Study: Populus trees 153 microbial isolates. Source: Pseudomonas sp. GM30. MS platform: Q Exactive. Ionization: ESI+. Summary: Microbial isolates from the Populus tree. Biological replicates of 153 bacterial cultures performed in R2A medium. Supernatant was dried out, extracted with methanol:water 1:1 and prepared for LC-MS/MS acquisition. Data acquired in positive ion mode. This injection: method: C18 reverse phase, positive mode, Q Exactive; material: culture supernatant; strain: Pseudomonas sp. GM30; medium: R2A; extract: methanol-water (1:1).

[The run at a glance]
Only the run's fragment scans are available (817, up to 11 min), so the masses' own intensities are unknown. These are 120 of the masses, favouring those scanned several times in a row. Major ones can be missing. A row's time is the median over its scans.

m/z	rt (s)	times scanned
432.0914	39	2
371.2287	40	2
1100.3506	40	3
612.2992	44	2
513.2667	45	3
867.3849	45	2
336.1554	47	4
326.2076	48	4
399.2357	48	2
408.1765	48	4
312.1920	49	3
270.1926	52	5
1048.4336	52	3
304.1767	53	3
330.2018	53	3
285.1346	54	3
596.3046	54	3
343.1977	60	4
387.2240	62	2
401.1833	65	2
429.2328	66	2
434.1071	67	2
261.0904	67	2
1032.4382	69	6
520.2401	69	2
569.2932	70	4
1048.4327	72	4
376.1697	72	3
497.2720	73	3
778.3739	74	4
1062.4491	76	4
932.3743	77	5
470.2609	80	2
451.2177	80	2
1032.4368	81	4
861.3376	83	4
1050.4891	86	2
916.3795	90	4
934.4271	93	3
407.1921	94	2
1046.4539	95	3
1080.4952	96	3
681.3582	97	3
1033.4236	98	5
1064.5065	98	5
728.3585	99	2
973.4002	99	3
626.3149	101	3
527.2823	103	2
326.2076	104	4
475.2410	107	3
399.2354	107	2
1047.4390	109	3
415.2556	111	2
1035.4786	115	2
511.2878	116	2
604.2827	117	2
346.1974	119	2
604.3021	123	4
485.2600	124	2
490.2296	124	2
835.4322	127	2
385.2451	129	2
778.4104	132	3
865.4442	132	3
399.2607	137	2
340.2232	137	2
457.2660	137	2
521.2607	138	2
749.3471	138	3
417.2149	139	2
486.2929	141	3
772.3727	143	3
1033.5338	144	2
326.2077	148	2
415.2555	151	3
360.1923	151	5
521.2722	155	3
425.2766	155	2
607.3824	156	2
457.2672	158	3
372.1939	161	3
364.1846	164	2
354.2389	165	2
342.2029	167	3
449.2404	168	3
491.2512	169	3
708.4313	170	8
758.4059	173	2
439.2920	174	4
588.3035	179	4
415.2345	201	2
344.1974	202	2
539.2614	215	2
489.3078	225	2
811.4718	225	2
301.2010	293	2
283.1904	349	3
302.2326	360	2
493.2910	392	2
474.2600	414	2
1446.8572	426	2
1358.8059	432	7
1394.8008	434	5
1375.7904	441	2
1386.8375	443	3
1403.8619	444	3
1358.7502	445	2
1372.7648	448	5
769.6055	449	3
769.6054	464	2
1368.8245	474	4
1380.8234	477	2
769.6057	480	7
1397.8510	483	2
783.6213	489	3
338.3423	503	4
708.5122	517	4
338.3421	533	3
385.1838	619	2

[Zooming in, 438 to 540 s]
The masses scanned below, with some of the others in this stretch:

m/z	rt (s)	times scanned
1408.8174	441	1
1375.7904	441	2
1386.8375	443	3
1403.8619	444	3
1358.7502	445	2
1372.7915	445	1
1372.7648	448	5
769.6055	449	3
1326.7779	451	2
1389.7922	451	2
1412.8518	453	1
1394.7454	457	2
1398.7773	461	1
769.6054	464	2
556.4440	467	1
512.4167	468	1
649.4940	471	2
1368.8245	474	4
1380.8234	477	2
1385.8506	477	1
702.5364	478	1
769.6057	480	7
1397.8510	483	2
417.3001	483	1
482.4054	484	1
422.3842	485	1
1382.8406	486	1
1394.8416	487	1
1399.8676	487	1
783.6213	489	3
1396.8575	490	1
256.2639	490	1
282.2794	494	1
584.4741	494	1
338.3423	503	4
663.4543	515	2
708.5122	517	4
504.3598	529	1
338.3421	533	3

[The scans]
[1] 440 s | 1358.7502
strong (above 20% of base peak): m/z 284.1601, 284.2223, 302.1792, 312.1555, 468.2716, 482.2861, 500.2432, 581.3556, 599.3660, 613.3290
No confident formula. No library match.

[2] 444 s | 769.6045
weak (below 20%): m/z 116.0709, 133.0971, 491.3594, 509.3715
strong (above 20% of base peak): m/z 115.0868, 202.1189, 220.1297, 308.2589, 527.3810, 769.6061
[M+H]+ of C42H80N4O8; a weak lead is CC(C)CCCCCCCCCCCC(=O)OC(CCCCCCCCCCCC(C)C)CC(=O)NCC(=O)NC(CO)C(=O)NC(CCCN)C(=O)O or something close to it. (p = 0.51).
Peak assignments: 769.6061 = C42H81N4O8+ precursor | 527.3810 = C27H51N4O6+ | 491.3594 = C26H51O8+ | 308.2589 = C19H34NO2+ | 220.1297 = C8H18N3O4+ | 202.1189 = C8H16N3O3+ | 133.0971 = C5H13N2O2+ | 116.0709 = C5H10NO2+ | 115.0868 = C5H11N2O+
Possible structures for C42H80N4O8 [M+H]+ (probability): 30% CC(C)CCCCCCCCCCCC(=O)OC(CCCCCCCCCCCC(C)C)CC(=O)NCC(=O)NC(CO)C(=O)NC(CCCN)C(=O)O | 70% something else

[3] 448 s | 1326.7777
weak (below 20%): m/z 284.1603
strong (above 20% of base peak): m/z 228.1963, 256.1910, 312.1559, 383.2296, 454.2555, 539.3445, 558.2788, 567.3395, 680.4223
Formula only (level 4): C62H107N11O20, [M+H]+.
Peak assignments: 284.1603 = C13H22N3O4+ | 256.1910 = C14H26NO3+ | 228.1963 = C13H26NO2+

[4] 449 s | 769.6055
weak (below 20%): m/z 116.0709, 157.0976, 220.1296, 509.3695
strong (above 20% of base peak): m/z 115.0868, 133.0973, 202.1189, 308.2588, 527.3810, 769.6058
[M+H]+ of C42H80N4O8; a weak lead is CC(C)CCCCCCCCCCCC(=O)OC(CCCCCCCCCCCC(C)C)CC(=O)NCC(=O)NC(CO)C(=O)NC(CCCN)C(=O)O or something close to it. (p = 0.51).
Peak assignments: 769.6058 = C42H81N4O8+ precursor | 527.3810 = C27H51N4O6+ | 509.3695 = C27H49N4O5+ | 308.2588 = C19H34NO2+ | 220.1296 = C8H18N3O4+ | 202.1189 = C8H16N3O3+ | 157.0976 = C7H13N2O2+ | 133.0973 = C5H13N2O2+ | 116.0709 = C5H10NO2+ | 115.0868 = C5H11N2O+
Possible structures for C42H80N4O8 [M+H]+ (probability): 30% CC(C)CCCCCCCCCCCC(=O)OC(CCCCCCCCCCCC(C)C)CC(=O)NCC(=O)NC(CO)C(=O)NC(CCCN)C(=O)O | 70% something else

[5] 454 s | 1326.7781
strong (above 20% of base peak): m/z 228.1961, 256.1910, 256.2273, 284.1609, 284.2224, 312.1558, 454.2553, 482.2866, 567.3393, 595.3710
No confident formula. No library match. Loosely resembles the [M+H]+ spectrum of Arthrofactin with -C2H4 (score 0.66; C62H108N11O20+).

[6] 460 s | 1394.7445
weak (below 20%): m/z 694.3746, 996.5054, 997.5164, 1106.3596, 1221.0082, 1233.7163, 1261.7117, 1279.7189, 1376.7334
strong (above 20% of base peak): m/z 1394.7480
Neutral losses: H2O to 1376.7334. No confident formula. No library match.

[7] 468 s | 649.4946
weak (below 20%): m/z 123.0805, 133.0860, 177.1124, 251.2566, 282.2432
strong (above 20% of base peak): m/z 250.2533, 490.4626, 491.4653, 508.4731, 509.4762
Likely formula C34H69N2O7P ([M+H]+, ion C34H70N2O7P+). (p = 0.99). Class: Organic phosphoric acids and derivatives.
Peak assignments: 508.4731 = C32H62NO3+ | 490.4626 = C32H60NO2+ | 282.2432 = C17H32NO2+ | 250.2533 = C17H32N+ | 123.0805 = C8H11O+

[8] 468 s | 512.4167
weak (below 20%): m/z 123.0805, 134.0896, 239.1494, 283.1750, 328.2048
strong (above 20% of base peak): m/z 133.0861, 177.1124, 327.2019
Likely formula C26H54O8 ([M+NH4]+, ion C26H58NO8+). (p = 0.96). Class: Organooxygen compounds.
Peak assignments: 327.2019 = C14H31O8+ | 283.1750 = C12H27O7+ | 239.1494 = C10H23O6+ | 177.1124 = C8H17O4+ | 133.0861 = C6H13O3+ | 123.0805 = C8H11O+
Possible structures for C26H54O8 [M+NH4]+ (probability): 38% Dodecylheptaglycol, CCCCCCCCCCCCOCCOCCOCCOCCOCCOCCOCCO | 4% CCCCCCCCCCC(C)OCCOCCOCCOCCOCCOCCOCCO (in silico) | 4% CCCCCCCC(CCCC)OCCOCCOCCOCCOCCOCCOCCO | 54% something else

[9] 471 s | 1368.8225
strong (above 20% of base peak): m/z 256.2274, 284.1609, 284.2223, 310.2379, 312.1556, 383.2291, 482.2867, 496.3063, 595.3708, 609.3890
Ion C65H114N11O20+; neutral C65H113N11O20, RDBE 15; structure open.
Peak assignments: 312.1556 = C14H22N3O5+ | 310.2379 = C18H32NO3+ | 284.2223 = C16H30NO3+ | 284.1609 = C13H22N3O4+ | 256.2274 = C15H30NO2+

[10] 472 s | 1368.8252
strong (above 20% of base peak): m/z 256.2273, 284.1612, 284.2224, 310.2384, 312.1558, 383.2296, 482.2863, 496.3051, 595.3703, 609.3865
Level 4: C65H113N11O20 | [M+H]+.
Peak assignments: 310.2384 = C18H32NO3+ | 284.2224 = C16H30NO3+ | 256.2273 = C15H30NO2+

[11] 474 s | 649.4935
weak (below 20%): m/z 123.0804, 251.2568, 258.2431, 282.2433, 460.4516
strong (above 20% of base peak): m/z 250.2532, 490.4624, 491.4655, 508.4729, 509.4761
Likely formula C34H69N2O7P ([M+H]+, ion C34H70N2O7P+). (p = 1.00).
Peak assignments: 508.4729 = C32H62NO3+ | 490.4624 = C32H60NO2+ | 460.4516 = C31H58NO+ | 282.2433 = C17H32NO2+ | 258.2431 = C15H32NO2+ | 250.2532 = C17H32N+ | 123.0804 = C8H11O+

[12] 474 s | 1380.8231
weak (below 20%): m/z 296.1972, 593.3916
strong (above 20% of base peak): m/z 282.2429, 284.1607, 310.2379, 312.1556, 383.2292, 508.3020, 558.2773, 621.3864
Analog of Arthrofactin (CCCCCCCC1CC(=O)NC(CC(C)C)C(=O)NC(CC(=O)O)C(=O)NC(C(C)O)C(=O)NC(CC(C)C)C(=O)NC(CC(C)C)C(=O)NC(CO)C(=O)NC(CC(C)C)C(=O)NC(CO)C(=O)NC(C(C)CC)C(=O)NC(C(C)CC)C(=O)NC(CC(=O)O)C(=O)O1); mass difference +26.0157, +C2H2. Likely C66H113N11O20, observed as [M+H]+. Suggests C2H2 more (two carbons and a double bond). The scaffold is a hypothesis.
Peak assignments: 312.1556 = C14H22N3O5+ | 310.2379 = C18H32NO3+ | 296.1972 = C15H26N3O3+ | 284.1607 = C13H22N3O4+ | 282.2429 = C17H32NO2+

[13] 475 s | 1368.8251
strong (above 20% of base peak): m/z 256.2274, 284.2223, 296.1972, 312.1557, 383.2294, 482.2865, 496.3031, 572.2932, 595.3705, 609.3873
Formula only (level 4): C65H113N11O20, [M+H]+.
Peak assignments: 312.1557 = C14H22N3O5+ | 296.1972 = C15H26N3O3+ | 284.2223 = C16H30NO3+ | 256.2274 = C15H30NO2+

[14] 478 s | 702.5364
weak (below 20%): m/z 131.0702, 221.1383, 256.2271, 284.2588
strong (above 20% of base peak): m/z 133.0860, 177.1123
Likely formula C35H72O12 ([M+NH4]+, ion C35H76NO12+). (p = 0.94). Class: Organooxygen compounds.
Peak assignments: 284.2588 = C17H34NO2+ | 256.2271 = C15H30NO2+ | 221.1383 = C10H21O5+ | 177.1123 = C8H17O4+ | 133.0860 = C6H13O3+ | 131.0702 = C6H11O3+
Possible structures for C35H72O12 [M+NH4]+ (probability): 26% CCCCCCCCCCCCCOCCOCCOCCOCCOCCOCCOCCOCCOCCOCCOCCO | 11% CC(C)CCCCCCCCCCOCCOCCOCCOCCOCCOCCOCCOCCOCCOCCOCCO | 63% something else

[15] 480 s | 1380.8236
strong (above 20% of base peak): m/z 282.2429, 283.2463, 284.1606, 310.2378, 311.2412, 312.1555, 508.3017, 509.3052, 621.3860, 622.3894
Best formula C66H113N11O20 as [M+H]+; not identified further.
Peak assignments: 312.1555 = C14H22N3O5+ | 310.2378 = C18H32NO3+ | 284.1606 = C13H22N3O4+ | 282.2429 = C17H32NO2+

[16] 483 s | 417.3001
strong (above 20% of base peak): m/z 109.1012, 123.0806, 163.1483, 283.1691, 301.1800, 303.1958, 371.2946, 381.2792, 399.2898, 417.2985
Precursor ion composition C26H41O4+; no structure assigned.
Peak assignments: 417.2985 = C26H41O4+ precursor | 399.2898 = C26H39O3+ loss of H2O | 381.2792 = C26H37O2+ loss of 2 H2O | 371.2946 = C25H39O2+ loss of CH2O2 | 303.1958 = C19H27O3+ | 301.1800 = C19H25O3+ | 163.1483 = C12H19+ | 123.0806 = C8H11O+ | 109.1012 = C8H13+

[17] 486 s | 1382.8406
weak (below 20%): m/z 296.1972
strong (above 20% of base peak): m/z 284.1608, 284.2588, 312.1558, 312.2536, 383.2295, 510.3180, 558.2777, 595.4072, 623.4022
Level 3: related to the [M+H]+ ion of Arthrofactin, CCCCCCCC1CC(=O)NC(CC(C)C)C(=O)NC(CC(=O)O)C(=O)NC(C(C)O)C(=O)NC(CC(C)C)C(=O)NC(CC(C)C)C(=O)NC(CO)C(=O)NC(CC(C)C)C(=O)NC(CO)C(=O)NC(C(C)CC)C(=O)NC(C(C)CC)C(=O)NC(CC(=O)O)C(=O)O1, with +C2H4 (+28.0313 Da). Ion C66H116N11O20+, neutral C66H115N11O20. The link is tentative.
Peak assignments: 312.2536 = C18H34NO3+ | 296.1972 = C15H26N3O3+ | 284.2588 = C17H34NO2+ | 284.1608 = C13H22N3O4+

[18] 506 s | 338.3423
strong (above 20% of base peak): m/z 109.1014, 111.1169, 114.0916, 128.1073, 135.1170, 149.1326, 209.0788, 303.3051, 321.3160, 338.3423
Tentative: FA 22:1 amide (C22H43NO, [M+H]+).
Peak assignments: 338.3423 = C22H44NO+ precursor | 321.3160 = C22H41O+ loss of NH3 | 303.3051 = C22H39+ loss of H2O + NH3 | 149.1326 = C11H17+ | 135.1170 = C10H15+ | 128.1073 = C7H14NO+ | 114.0916 = C6H12NO+ | 111.1169 = C8H15+ | 109.1014 = C8H13+

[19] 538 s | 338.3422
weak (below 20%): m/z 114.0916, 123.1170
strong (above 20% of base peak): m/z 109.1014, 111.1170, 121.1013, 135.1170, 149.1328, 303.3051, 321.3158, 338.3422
[M+H]+ of FA 22:1 amide, C22H43NO; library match, given at the level the spectrum supports.
Peak assignments: 338.3422 = C22H44NO+ precursor | 321.3158 = C22H41O+ loss of NH3 | 303.3051 = C22H39+ loss of H2O + NH3 | 149.1328 = C11H17+ | 135.1170 = C10H15+ | 123.1170 = C9H15+ | 121.1013 = C9H13+ | 114.0916 = C6H12NO+ | 111.1170 = C8H15+ | 109.1014 = C8H13+

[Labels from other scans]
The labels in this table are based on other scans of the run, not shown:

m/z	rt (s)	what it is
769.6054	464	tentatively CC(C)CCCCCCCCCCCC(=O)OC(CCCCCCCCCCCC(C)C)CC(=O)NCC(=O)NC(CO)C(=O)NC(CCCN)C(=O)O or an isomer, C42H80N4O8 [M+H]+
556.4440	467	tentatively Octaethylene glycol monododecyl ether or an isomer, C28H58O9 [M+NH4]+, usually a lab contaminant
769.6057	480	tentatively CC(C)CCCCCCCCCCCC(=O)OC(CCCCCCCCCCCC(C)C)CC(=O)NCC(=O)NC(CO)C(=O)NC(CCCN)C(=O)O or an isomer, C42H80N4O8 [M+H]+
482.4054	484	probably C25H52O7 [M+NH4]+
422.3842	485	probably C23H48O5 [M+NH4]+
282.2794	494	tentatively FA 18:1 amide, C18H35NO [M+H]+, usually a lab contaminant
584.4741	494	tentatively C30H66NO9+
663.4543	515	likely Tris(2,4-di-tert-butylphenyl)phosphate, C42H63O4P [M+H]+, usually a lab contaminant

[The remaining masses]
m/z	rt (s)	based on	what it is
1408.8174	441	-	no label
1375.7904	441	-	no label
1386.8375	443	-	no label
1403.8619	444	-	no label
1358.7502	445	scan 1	no label
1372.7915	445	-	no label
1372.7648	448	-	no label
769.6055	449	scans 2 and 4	tentatively CC(C)CCCCCCCCCCCC(=O)OC(CCCCCCCCCCCC(C)C)CC(=O)NCC(=O)NC(CO)C(=O)NC(CCCN)C(=O)O or an isomer, C42H80N4O8 [M+H]+
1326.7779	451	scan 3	probably C62H107N11O20 [M+H]+
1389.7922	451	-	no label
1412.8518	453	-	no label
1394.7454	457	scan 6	no label
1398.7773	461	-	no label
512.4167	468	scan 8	probably C26H54O8 [M+NH4]+
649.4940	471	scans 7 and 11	probably C34H69N2O7P [M+H]+
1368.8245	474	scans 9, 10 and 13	probably C65H113N11O20 [M+H]+
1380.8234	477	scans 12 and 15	probably C66H113N11O20 [M+H]+
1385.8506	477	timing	probably [M+NH4]+ of the molecule that gives 1368.8245 (C65H113N11O20)
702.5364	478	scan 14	probably C35H72O12 [M+NH4]+
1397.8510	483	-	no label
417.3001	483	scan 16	C26H41O4+
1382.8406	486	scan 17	probably C66H115N11O20 [M+H]+
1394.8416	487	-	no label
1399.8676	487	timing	probably [M+NH4]+ of the molecule that gives 1382.8406 (C66H115N11O20)
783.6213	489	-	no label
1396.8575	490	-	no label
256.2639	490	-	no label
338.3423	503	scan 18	tentatively FA 22:1 amide or an isomer, C22H43NO [M+H]+, usually a lab contaminant
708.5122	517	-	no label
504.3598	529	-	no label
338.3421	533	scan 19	putatively FA 22:1 amide, C22H43NO [M+H]+, usually a lab contaminant

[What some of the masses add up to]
- At 474 s, 2 masses probably come from one molecule, C65H113N11O20: 1368.8245 [M+H]+ and 1385.8506 [M+NH4]+.
- At 486 s, 2 masses probably come from one molecule, C66H115N11O20: 1382.8406 [M+H]+ and 1399.8676 [M+NH4]+.